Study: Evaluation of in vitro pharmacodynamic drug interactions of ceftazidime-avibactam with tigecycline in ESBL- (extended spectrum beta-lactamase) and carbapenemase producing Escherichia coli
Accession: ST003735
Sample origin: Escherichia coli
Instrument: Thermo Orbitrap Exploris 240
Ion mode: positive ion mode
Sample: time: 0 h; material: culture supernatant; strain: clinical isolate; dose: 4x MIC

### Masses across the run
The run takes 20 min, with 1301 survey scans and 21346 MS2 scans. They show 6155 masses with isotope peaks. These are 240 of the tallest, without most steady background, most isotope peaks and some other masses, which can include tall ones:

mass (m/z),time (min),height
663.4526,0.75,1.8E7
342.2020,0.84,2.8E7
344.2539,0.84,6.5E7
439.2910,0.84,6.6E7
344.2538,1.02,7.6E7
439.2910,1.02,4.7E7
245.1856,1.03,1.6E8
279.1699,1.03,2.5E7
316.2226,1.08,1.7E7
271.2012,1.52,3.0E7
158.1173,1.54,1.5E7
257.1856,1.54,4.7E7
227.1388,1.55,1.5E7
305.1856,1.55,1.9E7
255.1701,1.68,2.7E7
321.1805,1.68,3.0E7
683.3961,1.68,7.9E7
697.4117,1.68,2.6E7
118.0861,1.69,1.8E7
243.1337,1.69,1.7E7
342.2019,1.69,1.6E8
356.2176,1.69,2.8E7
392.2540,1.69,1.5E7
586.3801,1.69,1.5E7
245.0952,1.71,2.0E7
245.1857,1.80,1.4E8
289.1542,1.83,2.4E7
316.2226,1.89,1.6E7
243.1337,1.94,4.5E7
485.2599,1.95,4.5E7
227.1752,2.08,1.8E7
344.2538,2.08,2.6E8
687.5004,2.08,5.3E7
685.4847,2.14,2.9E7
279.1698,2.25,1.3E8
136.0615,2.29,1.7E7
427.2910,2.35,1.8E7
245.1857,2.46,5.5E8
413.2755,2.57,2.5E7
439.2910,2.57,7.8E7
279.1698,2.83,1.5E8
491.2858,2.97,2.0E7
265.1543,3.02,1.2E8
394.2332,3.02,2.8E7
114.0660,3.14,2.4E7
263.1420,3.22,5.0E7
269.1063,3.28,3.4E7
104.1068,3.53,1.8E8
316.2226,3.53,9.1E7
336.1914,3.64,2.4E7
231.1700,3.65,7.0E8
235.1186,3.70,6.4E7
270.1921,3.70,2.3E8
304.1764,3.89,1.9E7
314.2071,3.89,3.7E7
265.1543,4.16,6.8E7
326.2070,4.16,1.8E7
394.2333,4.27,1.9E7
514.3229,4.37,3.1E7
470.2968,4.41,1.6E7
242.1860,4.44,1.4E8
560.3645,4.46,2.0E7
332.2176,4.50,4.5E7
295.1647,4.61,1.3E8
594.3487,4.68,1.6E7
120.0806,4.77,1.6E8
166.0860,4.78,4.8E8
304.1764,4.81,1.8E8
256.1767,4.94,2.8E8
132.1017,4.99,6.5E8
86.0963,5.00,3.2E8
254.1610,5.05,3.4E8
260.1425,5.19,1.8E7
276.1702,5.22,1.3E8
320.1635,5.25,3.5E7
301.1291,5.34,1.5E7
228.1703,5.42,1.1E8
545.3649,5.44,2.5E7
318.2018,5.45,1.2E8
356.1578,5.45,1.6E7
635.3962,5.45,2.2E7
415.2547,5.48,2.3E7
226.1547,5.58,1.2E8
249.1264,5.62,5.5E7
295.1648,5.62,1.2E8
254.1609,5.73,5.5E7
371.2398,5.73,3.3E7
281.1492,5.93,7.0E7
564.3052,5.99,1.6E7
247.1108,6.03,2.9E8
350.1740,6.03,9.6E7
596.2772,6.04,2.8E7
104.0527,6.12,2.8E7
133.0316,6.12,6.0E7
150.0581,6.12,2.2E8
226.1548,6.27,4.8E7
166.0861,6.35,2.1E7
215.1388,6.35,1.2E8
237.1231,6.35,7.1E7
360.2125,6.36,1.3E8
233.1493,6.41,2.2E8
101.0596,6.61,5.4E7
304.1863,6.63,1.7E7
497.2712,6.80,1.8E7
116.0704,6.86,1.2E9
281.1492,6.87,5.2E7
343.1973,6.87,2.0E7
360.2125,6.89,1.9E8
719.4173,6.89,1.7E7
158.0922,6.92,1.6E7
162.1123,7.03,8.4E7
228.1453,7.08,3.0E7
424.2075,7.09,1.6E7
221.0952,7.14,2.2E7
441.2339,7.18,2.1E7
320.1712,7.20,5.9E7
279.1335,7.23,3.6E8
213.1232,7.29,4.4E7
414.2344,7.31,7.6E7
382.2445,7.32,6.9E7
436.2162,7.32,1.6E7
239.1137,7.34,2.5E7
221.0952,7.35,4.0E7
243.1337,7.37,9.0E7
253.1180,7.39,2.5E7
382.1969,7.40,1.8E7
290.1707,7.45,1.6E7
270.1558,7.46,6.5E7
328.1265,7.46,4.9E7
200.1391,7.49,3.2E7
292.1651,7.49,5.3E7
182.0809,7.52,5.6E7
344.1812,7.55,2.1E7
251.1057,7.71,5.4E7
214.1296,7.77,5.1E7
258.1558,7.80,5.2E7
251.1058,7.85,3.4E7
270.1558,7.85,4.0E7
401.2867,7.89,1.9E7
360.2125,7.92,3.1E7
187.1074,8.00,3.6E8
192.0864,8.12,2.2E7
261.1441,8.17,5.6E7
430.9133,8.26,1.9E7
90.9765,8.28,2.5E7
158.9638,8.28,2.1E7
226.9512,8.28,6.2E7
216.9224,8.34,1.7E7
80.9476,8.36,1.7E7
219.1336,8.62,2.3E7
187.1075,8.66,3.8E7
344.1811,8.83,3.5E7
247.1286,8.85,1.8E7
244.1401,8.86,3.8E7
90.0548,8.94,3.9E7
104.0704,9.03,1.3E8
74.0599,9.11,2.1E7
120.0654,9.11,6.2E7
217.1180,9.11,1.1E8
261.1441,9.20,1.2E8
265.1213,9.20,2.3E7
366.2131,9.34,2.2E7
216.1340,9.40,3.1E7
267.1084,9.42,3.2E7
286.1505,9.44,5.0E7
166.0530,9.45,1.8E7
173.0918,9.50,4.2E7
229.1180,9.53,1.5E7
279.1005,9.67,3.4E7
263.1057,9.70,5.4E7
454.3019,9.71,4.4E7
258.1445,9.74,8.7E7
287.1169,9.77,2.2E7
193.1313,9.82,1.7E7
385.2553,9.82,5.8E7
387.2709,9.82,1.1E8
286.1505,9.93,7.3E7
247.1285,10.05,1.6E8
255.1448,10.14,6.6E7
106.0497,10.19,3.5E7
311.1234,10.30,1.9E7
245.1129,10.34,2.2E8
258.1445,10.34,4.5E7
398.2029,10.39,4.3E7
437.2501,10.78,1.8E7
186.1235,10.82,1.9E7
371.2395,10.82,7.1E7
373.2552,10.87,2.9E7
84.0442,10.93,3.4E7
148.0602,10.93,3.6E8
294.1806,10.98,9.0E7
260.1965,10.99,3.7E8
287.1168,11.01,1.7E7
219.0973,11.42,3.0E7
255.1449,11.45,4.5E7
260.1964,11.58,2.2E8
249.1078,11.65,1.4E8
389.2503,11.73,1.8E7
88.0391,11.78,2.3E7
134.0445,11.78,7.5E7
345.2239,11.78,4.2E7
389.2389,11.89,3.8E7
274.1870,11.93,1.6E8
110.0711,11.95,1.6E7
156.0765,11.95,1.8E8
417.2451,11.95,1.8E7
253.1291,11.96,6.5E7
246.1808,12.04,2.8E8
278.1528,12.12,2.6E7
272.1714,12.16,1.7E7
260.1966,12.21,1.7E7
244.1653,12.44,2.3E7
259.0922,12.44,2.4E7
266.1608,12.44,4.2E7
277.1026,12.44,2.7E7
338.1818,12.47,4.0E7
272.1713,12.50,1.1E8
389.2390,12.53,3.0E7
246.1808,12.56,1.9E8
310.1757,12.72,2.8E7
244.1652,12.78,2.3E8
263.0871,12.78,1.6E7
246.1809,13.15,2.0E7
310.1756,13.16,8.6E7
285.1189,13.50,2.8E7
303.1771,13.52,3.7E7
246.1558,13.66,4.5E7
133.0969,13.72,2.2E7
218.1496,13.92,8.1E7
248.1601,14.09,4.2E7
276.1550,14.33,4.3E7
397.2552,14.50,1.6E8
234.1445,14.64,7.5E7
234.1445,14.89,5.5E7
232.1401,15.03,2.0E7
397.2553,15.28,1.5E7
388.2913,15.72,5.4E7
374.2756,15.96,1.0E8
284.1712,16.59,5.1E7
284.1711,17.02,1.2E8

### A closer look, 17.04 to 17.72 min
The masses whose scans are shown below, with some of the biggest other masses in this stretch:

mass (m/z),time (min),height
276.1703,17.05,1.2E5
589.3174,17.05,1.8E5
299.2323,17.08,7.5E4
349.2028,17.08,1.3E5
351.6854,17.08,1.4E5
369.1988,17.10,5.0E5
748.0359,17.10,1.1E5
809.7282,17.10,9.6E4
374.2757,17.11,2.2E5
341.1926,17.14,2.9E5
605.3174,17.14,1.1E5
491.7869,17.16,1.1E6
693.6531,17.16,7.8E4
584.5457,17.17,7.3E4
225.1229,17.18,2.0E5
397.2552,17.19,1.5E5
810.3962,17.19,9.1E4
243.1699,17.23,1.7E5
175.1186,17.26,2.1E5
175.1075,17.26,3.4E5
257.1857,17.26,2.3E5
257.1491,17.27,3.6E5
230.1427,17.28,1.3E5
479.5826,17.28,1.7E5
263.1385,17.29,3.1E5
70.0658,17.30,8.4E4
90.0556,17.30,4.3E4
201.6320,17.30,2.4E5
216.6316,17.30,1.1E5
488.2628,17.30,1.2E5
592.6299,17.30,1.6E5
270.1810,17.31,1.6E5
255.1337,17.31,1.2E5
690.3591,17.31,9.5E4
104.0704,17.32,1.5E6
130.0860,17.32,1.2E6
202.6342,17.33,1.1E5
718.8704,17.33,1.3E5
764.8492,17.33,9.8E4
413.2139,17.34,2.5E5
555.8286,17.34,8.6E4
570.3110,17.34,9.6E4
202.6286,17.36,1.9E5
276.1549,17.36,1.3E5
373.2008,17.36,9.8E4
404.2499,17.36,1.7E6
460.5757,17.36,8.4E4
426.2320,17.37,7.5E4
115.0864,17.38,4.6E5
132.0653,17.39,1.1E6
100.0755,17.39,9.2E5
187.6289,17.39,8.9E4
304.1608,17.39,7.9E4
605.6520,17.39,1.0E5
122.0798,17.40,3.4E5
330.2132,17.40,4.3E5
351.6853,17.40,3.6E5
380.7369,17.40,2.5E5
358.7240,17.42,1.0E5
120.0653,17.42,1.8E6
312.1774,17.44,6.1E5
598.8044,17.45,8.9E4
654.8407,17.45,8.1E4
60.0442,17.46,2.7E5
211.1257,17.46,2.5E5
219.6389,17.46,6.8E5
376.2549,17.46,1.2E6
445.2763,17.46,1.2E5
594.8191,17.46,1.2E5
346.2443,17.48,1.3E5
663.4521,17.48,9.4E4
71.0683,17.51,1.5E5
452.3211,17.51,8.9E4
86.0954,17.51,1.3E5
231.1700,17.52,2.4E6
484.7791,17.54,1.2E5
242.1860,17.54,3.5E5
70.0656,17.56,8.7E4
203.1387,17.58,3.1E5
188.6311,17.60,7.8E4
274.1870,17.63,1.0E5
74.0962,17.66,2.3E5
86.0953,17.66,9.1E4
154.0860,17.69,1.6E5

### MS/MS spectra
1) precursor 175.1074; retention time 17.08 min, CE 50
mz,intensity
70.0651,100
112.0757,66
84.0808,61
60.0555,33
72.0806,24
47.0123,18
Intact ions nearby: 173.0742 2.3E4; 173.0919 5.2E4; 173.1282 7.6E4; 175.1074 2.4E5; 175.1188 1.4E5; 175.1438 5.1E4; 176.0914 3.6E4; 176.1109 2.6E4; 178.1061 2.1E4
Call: The ion is C7H15N2O3+. (p = 0.99). Class: Carboxylic acids and derivatives.
Fragment ions:
  112.0757 C6H10NO+ loss of CH5NO2
  84.0808 C5H10N+ loss of C2H5NO3
  72.0806 C4H10N+
  70.0651 C4H8N+
  47.0123 CH3O2+
Structure candidates for C7H14N2O3 [M+H]+, most likely first:
  N-epsilon-Formyl-L-lysine, NC(CCCCNC=O)C(=O)O: 0.20
  something else: 0.80

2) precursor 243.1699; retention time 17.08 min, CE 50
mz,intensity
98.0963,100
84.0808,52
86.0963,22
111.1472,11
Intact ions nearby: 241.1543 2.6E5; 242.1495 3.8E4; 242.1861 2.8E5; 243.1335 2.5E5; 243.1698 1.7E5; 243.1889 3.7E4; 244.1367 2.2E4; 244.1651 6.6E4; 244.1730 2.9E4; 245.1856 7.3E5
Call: The ion is C12H23N2O3+. (p = 0.95).
Fragment ions:
  98.0963 C6H12N+
  86.0963 C5H12N+
  84.0808 C5H10N+

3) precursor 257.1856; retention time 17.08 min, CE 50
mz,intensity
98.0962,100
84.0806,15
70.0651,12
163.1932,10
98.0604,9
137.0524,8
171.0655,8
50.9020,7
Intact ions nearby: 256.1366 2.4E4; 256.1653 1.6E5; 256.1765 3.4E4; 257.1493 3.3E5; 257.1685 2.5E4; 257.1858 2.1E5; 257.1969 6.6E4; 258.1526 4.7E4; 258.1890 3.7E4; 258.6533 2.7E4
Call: The ion is C13H25N2O3+. (p = 0.97).
Fragment ions:
  98.0962 C6H12N+
  98.0604 C5H8NO+
  84.0806 C5H10N+
  70.0651 C4H8N+

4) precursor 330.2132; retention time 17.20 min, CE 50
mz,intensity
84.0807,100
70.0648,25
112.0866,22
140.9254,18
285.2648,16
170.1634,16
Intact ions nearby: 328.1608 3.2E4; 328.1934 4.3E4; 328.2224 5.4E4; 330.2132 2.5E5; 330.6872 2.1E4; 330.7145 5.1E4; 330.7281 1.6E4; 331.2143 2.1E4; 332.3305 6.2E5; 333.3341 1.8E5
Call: C14H28N5O4+; most likely C14H27N5O4 as [M+H]+. No structure assigned. A better scan would help confirm this. (p = 0.72).
Fragment ions:
  112.0866 C5H10N3+
  84.0807 C5H10N+
  70.0648 C4H8N+

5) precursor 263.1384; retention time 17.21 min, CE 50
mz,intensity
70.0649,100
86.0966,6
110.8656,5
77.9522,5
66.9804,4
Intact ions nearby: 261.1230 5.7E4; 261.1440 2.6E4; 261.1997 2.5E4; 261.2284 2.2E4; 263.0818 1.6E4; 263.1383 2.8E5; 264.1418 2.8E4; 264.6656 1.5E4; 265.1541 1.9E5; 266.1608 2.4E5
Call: Best ion formula, uncertain: C14H19N2O3+. A better scan would help confirm this. (p = 0.89).
Fragment ions:
  86.0966 C5H12N+
  70.0649 C4H8N+
Structure candidates for C14H18N2O3 [M+H]+, most likely first:
  Prolylyphenylalanine, O=C(O)C(Cc1ccccc1)NC(=O)C1CCCN1: 0.34
  something else: 0.66

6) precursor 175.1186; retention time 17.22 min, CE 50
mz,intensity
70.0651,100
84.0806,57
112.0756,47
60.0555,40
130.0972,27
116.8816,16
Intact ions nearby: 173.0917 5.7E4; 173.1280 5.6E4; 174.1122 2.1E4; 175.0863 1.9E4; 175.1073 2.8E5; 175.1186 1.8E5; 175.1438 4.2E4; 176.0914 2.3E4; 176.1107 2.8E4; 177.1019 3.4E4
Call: Likely Arginine, NC(N)=NCCCC(N)C(=O)O (C6H14N4O2, [M+H]+). (p = 0.73) Class: Carboxylic acids and derivatives. The spectrum may be mixed.
Fragment ions:
  130.0972 C5H12N3O+ loss of CH3NO
  84.0806 C5H10N+ loss of CH5N3O2
  70.0651 C4H8N+
Structure candidates for C6H14N4O2 [M+H]+, most likely first:
  Arginine, NC(N)=NCCCC(N)C(=O)O: 0.73
  something else: 0.27

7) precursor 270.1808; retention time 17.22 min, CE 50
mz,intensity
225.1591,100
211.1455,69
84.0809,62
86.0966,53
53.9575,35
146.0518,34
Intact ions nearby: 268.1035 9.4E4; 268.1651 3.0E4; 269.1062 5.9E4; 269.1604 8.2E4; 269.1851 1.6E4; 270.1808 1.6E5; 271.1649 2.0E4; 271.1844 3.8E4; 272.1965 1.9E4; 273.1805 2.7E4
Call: Best ion formula, uncertain: C13H24N3O3+. (p = 0.57).
Fragment ions:
  225.1591 C12H21N2O2+ loss of CH3NO
  86.0966 C5H12N+
  84.0809 C5H10N+

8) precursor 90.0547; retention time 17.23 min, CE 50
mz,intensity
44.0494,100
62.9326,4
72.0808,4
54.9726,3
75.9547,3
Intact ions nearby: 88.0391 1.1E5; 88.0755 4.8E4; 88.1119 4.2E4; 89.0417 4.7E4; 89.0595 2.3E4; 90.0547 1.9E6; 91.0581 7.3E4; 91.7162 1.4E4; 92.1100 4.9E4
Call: C3H8NO2+; most likely C3H7NO2 as [M+H]+. No structure assigned. (p = 0.83).
Fragment ions:
  44.0494 C2H6N+ loss of CH2O2
Structure candidates for C3H7NO2 [M+H]+, most likely first:
  Sarcosine, CNCC(=O)O: 0.37
  something else: 0.63

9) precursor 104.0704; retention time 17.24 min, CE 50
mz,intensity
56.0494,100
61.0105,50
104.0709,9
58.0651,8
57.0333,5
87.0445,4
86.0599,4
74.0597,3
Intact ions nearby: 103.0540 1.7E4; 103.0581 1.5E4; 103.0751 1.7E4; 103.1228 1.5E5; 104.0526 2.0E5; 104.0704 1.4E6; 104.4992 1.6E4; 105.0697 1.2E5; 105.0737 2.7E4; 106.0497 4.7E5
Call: C4H10NO2+; most likely C4H9NO2 as [M+H]+. No structure assigned. (p = 0.86).
Fragment ions:
  104.0709 precursor
  58.0651 C3H8N+ loss of CH2O2
  57.0333 C3H5O+ loss of CH5NO
  56.0494 C3H6N+ loss of CH4O2
Structure candidates for C4H9NO2 [M+H]+, most likely first:
  (3-aminooxetan-3-yl)methanol, NC1(CO)COC1: 0.11
  something else: 0.89

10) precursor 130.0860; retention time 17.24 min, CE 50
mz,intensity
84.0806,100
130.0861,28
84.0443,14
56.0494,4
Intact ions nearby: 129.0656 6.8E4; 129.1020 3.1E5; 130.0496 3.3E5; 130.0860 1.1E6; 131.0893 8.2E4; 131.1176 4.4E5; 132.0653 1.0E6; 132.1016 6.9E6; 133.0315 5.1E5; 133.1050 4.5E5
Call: [M+H]+ of C6H11NO2; best candidate, uncertain: Pipecolic acid, O=C(O)C1CCCCN1. (p = 0.70). Class: Carboxylic acids and derivatives.
Fragment ions:
  130.0861 precursor
  84.0806 C5H10N+ loss of CH2O2
  84.0443 C4H6NO+ loss of C2H6O
  56.0494 C3H6N+ loss of C3H6O2
Structure candidates for C6H11NO2 [M+H]+, most likely first:
  Pipecolic acid, O=C(O)C1CCCCN1: 0.70
  something else: 0.30

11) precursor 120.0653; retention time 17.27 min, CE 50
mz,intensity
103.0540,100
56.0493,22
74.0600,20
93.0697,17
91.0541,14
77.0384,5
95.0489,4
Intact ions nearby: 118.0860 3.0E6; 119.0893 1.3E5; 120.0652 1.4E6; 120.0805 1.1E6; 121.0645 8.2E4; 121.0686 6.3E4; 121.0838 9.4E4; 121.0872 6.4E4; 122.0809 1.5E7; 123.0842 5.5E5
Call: The ion is C4H10NO3+.

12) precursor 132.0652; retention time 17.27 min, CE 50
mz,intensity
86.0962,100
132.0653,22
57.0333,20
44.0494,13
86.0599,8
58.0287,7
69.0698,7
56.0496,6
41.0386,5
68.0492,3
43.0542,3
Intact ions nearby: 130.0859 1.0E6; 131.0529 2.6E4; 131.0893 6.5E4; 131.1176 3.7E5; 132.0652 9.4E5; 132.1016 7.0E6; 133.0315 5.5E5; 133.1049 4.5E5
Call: The ion is C5H10NO3+. Much of the strong signal is not assigned to this ion. The spectrum may be mixed.

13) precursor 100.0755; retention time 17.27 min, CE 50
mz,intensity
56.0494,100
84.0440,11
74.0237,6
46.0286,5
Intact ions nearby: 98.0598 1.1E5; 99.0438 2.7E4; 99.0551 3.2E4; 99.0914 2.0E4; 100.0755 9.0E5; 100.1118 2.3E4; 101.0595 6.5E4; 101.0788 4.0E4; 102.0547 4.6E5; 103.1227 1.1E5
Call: C5H10NO+; most likely C5H9NO as [M+H]+. No structure assigned. (p = 0.85).
Fragment ions:
  84.0440 C4H6NO+ loss of CH4
  56.0494 C3H6N+ loss of C2H4O
  46.0286 CH4NO+ loss of C4H6

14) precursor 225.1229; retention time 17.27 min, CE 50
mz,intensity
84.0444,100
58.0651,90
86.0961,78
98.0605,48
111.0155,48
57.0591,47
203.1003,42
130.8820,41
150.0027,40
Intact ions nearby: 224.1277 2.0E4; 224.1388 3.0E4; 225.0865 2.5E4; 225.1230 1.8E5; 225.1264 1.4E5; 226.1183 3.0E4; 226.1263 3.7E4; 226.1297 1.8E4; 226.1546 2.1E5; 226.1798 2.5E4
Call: Best ion formula, uncertain: C11H17N2O3+. (p = 0.73).
Fragment ions:
  98.0605 C5H8NO+
  86.0961 C5H12N+
  84.0444 C4H6NO+
  58.0651 C3H8N+

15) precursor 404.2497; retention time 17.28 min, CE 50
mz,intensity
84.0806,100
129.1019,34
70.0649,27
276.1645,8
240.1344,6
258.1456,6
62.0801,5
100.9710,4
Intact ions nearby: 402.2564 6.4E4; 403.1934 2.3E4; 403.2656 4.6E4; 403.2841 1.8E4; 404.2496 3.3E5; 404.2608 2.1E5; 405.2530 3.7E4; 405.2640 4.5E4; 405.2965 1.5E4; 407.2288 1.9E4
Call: [M+H]+ of C17H33N5O6; a weak lead is lysylglutamyllysine, NCCCCC(N)C(=O)NC(CCC(=O)O)C(=O)NC(CCCCN)C(=O)O or something close to it. (p = 0.64). Class: Polypeptides.
Fragment ions:
  240.1344 C11H18N3O3+
  129.1019 C6H13N2O+
  84.0806 C5H10N+
  70.0649 C4H8N+

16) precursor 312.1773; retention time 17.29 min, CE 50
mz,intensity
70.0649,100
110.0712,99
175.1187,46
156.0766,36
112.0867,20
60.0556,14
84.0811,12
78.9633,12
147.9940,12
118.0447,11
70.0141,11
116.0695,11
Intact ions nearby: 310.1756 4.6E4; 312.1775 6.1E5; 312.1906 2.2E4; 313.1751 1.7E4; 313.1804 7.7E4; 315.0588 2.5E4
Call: [M+H]+ of C12H21N7O3; a weak lead is arginylhistidine, N=C(N)NCCCC(N)C(=O)NC(Cc1cnc[nH]1)C(=O)O or something close to it. (p = 0.50). Class: Carboxylic acids and derivatives.
Fragment ions:
  175.1187 C6H15N4O2+
  156.0766 C6H10N3O2+
  112.0867 C5H10N3+
  110.0712 C5H8N3+
  84.0811 C5H10N+
  70.0649 C4H8N+
Structure candidates for C12H21N7O3 [M+H]+, most likely first:
  arginylhistidine, N=C(N)NCCCC(N)C(=O)NC(Cc1cnc[nH]1)C(=O)O: 0.32
  histidylarginine, NC(N)=NCCCC(NC(=O)C(N)Cc1cnc[nH]1)C(=O)O: 0.05
  something else: 0.63

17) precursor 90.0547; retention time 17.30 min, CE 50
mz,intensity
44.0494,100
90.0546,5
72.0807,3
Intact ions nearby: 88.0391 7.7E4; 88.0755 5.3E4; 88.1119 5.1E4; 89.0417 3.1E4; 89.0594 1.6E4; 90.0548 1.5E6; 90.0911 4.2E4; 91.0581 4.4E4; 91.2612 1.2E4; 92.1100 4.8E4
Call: [M+H]+ of C3H7NO2; best candidate, uncertain: Alanine, CC(N)C(=O)O. (p = 0.51). Class: Carboxylic acids and derivatives.
Fragment ions:
  90.0546 precursor
  44.0494 C2H6N+ loss of CH2O2
Structure candidates for C3H7NO2 [M+H]+, most likely first:
  Alanine, CC(N)C(=O)O: 0.51
  Sarcosine, CNCC(=O)O: 0.13
  something else: 0.36

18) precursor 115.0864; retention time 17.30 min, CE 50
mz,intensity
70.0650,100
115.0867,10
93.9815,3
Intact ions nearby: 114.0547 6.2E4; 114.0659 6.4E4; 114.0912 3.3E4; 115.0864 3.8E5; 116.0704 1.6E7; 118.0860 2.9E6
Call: C5H11N2O+; most likely C5H10N2O as [M+H]+. No structure assigned. (p = 0.83). Class: Carboxylic acids and derivatives.
Fragment ions:
  115.0867 precursor
  70.0650 C4H8N+ loss of CH3NO

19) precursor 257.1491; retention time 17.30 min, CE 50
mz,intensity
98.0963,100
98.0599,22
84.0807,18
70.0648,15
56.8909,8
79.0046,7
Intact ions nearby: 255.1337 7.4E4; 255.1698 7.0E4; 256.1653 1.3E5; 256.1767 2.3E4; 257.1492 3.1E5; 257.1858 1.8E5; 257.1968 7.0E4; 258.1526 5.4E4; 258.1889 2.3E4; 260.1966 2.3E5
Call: C12H21N2O4+; most likely C12H20N2O4 as [M+H]+. No structure assigned. (p = 0.74). Class: Carboxylic acids and derivatives.
Fragment ions:
  98.0963 C6H12N+
  98.0599 C5H8NO+
  84.0807 C5H10N+
  70.0648 C4H8N+
Structure candidates for C12H20N2O4 [M+H]+, most likely first:
  CCC(C)C(NC(=O)CN1CCCC1=O)C(=O)O: 0.10
  CC(C)CC(NC(=O)C1CCCN1C=O)C(=O)O (in silico): 0.06
  CCC(C)C(NC(=O)C1CCCN1C=O)C(=O)O (in silico): 0.05
  CC(C)CC(NC(=O)CN1CCCC1=O)C(=O)O: 0.03
  something else: 0.76

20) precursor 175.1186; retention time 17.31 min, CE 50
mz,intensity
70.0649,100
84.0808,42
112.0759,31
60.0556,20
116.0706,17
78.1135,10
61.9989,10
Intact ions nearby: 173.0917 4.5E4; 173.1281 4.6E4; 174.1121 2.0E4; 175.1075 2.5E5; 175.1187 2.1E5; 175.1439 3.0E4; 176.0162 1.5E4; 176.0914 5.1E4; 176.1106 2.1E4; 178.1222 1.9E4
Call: [M+H]+ of C6H14N4O2; best candidate, uncertain: Arginine, NC(N)=NCCCC(N)C(=O)O. (p = 0.70) Class: Carboxylic acids and derivatives. A better scan would help confirm this. The spectrum may be mixed.
Fragment ions:
  116.0706 C5H10NO2+ loss of CH5N3
  84.0808 C5H10N+ loss of CH5N3O2
  70.0649 C4H8N+
Structure candidates for C6H14N4O2 [M+H]+, most likely first:
  Arginine, NC(N)=NCCCC(N)C(=O)O: 0.70
  something else: 0.30

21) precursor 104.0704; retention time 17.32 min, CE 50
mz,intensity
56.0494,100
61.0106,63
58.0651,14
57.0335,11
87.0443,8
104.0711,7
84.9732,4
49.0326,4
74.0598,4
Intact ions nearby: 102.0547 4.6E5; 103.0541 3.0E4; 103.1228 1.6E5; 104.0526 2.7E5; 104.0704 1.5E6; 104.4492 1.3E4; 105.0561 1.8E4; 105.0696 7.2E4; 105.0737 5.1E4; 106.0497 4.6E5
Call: C4H10NO2+; most likely C4H9NO2 as [M+H]+. No structure assigned. (p = 0.86).
Fragment ions:
  104.0711 precursor
  87.0443 C4H7O2+ loss of NH3
  58.0651 C3H8N+ loss of CH2O2
  57.0335 C3H5O+ loss of CH5NO
  56.0494 C3H6N+ loss of CH4O2
Structure candidates for C4H9NO2 [M+H]+, most likely first:
  (3-aminooxetan-3-yl)methanol, NC1(CO)COC1: 0.11
  something else: 0.89

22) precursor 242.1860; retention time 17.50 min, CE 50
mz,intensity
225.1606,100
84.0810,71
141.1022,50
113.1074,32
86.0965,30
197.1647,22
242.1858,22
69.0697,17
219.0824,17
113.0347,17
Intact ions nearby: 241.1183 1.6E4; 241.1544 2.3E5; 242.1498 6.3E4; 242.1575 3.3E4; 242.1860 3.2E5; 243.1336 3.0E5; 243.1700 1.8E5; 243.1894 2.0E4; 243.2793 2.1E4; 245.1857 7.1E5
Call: C12H24N3O2+; most likely C12H23N3O2 as [M+H]+. No structure assigned. (p = 0.72).
Fragment ions:
  242.1858 precursor
  197.1647 C11H21N2O+ loss of CH3NO
  141.1022 C7H13N2O+
  113.1074 C6H13N2+
  113.0347 C4H5N2O2+
  86.0965 C5H12N+
  84.0810 C5H10N+
  69.0697 C5H9+
Structure candidates for C12H23N3O2 [M+H]+, most likely first:
  3-(4-aminobutyl)-6-(2-methylpropyl)piperazine-2,5-dione, CC(C)CC1NC(=O)C(CCCCN)NC1=O: 0.34
  3-(4-aminobutyl)-6-[(2S)-butan-2-yl]piperazine-2,5-dione, CCC(C)C1NC(=O)C(CCCCN)NC1=O (in silico): 0.12
  something else: 0.54

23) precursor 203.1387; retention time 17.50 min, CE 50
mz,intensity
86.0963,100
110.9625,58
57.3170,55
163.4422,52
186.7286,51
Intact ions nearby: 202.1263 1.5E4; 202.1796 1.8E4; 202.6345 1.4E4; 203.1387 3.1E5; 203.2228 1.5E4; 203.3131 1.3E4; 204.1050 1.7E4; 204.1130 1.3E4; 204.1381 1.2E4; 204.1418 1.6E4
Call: The ion is C9H19N2O3+. A better scan would help confirm this. Much of the strong signal is not assigned to this ion.

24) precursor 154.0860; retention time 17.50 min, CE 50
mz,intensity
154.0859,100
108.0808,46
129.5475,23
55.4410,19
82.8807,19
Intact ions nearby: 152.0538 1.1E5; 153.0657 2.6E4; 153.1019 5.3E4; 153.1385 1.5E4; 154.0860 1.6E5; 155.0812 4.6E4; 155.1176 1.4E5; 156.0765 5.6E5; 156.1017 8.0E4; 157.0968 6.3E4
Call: The ion is C8H12NO2+. A better scan would help confirm this.

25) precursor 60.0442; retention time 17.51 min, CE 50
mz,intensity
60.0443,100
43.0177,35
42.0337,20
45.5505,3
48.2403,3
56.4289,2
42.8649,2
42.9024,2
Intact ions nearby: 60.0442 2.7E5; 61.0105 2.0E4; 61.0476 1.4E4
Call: The ion is C2H6NO+. (p = 0.99).
Fragment ions:
  60.0443 precursor
  43.0177 C2H3O+ loss of NH3
  42.0337 C2H4N+ loss of H2O

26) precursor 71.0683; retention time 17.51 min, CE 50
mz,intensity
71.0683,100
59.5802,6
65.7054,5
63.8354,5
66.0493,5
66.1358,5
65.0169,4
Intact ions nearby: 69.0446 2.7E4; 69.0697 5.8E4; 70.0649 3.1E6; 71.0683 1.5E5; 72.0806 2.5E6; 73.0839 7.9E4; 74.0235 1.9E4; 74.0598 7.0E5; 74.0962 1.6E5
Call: The ion is C4H8N+. The selected precursor is its M+1 isotope peak.

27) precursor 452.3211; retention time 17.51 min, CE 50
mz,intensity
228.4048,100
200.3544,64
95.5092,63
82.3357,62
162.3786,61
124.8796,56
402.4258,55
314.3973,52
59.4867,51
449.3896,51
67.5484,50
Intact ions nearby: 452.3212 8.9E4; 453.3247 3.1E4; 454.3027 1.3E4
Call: Best ion formula, uncertain: C22H46NO8+. A better scan would help confirm this. Much of the strong signal is not assigned to this ion.

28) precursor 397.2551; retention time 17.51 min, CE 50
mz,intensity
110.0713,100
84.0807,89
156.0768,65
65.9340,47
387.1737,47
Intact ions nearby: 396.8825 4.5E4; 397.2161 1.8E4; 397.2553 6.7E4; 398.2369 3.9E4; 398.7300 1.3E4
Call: Best ion formula, uncertain: C18H33N6O4+. (p = 0.56).
Fragment ions:
  156.0768 C6H10N3O2+
  110.0713 C5H8N3+
  84.0807 C5H10N+

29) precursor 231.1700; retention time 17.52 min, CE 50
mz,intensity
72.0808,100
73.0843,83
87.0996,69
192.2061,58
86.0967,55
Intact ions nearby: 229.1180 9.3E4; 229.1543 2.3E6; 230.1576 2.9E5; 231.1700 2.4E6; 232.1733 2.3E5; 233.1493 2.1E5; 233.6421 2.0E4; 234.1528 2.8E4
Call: [M+H]+ of C11H22N2O3; a weak lead is ValylIsoleucine, CCC(C)C(NC(=O)C(N)C(C)C)C(=O)O or something close to it. Much of the strong signal is not assigned to this ion.

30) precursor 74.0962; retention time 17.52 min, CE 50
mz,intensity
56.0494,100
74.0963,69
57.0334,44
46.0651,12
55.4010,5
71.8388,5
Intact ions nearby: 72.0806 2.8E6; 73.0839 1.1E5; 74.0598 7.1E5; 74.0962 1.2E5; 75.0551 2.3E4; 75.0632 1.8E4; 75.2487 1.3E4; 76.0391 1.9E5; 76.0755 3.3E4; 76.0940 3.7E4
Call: C4H12N+; most likely C4H11N as [M+H]+. No structure assigned. The spectrum may be mixed.

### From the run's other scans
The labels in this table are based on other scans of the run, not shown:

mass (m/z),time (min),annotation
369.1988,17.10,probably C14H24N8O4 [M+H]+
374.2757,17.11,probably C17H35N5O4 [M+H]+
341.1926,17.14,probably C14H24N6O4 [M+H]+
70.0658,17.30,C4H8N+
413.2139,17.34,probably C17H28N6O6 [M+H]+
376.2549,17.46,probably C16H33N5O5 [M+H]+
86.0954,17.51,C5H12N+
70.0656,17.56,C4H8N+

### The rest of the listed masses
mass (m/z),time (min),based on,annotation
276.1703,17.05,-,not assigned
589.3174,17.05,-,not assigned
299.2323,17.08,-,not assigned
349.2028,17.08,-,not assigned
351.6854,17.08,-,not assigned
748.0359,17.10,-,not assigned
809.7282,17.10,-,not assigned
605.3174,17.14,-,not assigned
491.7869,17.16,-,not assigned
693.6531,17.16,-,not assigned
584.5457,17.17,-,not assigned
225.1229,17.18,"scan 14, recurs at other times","tentatively C11H17N2O3+ (perhaps background, or a peak's tail)"
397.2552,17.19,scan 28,tentatively C18H33N6O4+
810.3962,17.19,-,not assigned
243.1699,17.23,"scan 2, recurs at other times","C12H23N2O3+ (perhaps background, or a peak's tail)"
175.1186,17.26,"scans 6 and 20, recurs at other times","likely Arginine, C6H14N4O2 [M+H]+ (the spectrum may be mixed) (perhaps background, or a peak's tail)"
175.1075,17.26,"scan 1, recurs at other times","C7H15N2O3+ (perhaps background, or a peak's tail)"
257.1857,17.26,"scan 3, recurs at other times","C13H25N2O3+ (perhaps background, or a peak's tail)"
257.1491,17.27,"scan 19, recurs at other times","probably C12H20N2O4 [M+H]+ (perhaps background, or a peak's tail)"
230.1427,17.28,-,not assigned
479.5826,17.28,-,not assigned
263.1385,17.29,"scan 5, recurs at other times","tentatively C14H19N2O3+ (perhaps background, or a peak's tail)"
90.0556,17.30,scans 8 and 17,"tentatively Alanine, C3H7NO2 [M+H]+"
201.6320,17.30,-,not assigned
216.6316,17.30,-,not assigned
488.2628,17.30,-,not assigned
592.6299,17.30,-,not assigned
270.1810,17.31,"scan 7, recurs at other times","tentatively C13H24N3O3+ (perhaps background, or a peak's tail)"
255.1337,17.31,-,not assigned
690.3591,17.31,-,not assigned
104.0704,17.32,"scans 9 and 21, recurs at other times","probably C4H9NO2 [M+H]+ (perhaps background, or a peak's tail)"
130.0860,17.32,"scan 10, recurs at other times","tentatively Pipecolic acid, C6H11NO2 [M+H]+ (perhaps background, or a peak's tail)"
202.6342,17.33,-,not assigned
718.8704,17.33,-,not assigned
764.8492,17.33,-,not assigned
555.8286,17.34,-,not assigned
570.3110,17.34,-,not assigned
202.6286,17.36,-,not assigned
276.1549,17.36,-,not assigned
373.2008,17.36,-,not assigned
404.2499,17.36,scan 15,"tentatively lysylglutamyllysine or an isomer, C17H33N5O6 [M+H]+"
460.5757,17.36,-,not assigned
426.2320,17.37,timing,probably [M+Na]+ of the molecule that gives 404.2499 (tentatively lysylglutamyllysine or an isomer)
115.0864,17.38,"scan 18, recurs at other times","probably C5H10N2O [M+H]+ (perhaps background, or a peak's tail)"
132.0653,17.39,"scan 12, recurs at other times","probably C5H10NO3+ (the spectrum may be mixed) (perhaps background, or a peak's tail)"
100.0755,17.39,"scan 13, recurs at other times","probably C5H9NO [M+H]+ (perhaps background, or a peak's tail)"
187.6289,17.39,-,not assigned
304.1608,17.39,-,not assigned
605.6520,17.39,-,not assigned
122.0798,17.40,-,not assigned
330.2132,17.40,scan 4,probably C14H27N5O4 [M+H]+
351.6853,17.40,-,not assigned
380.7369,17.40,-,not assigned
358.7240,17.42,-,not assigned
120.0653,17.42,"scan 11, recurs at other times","probably C4H10NO3+ (perhaps background, or a peak's tail)"
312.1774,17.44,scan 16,"tentatively arginylhistidine or an isomer, C12H21N7O3 [M+H]+"
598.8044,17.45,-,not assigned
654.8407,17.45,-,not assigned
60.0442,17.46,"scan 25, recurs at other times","C2H6NO+ (perhaps background, or a peak's tail)"
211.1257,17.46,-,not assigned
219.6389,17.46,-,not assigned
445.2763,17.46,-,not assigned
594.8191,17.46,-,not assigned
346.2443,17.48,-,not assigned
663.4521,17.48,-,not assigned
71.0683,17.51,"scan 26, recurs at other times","perhaps an isotope peak of C4H8N+ (perhaps background, or a peak's tail)"
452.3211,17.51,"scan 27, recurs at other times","tentatively C22H46NO8+ (the spectrum may be mixed) (perhaps background, or a peak's tail)"
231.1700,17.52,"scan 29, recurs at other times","tentatively ValylIsoleucine or an isomer, C11H22N2O3 [M+H]+ (the spectrum may be mixed) (perhaps background, or a peak's tail)"
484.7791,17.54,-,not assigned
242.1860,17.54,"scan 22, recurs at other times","probably C12H23N3O2 [M+H]+ (perhaps background, or a peak's tail)"
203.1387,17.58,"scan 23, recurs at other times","probably C9H19N2O3+ (the spectrum may be mixed) (perhaps background, or a peak's tail)"
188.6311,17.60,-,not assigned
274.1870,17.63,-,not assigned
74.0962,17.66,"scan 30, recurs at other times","probably C4H11N [M+H]+ (the spectrum may be mixed) (perhaps background, or a peak's tail)"
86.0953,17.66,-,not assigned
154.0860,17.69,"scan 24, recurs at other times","probably C8H12NO2+ (perhaps background, or a peak's tail)"

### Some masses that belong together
- At 17.36 min, 2 masses probably come from one molecule, tentatively lysylglutamyllysine or an isomer (C17H33N5O6): 404.2499 [M+H]+ and 426.2320 [M+Na]+.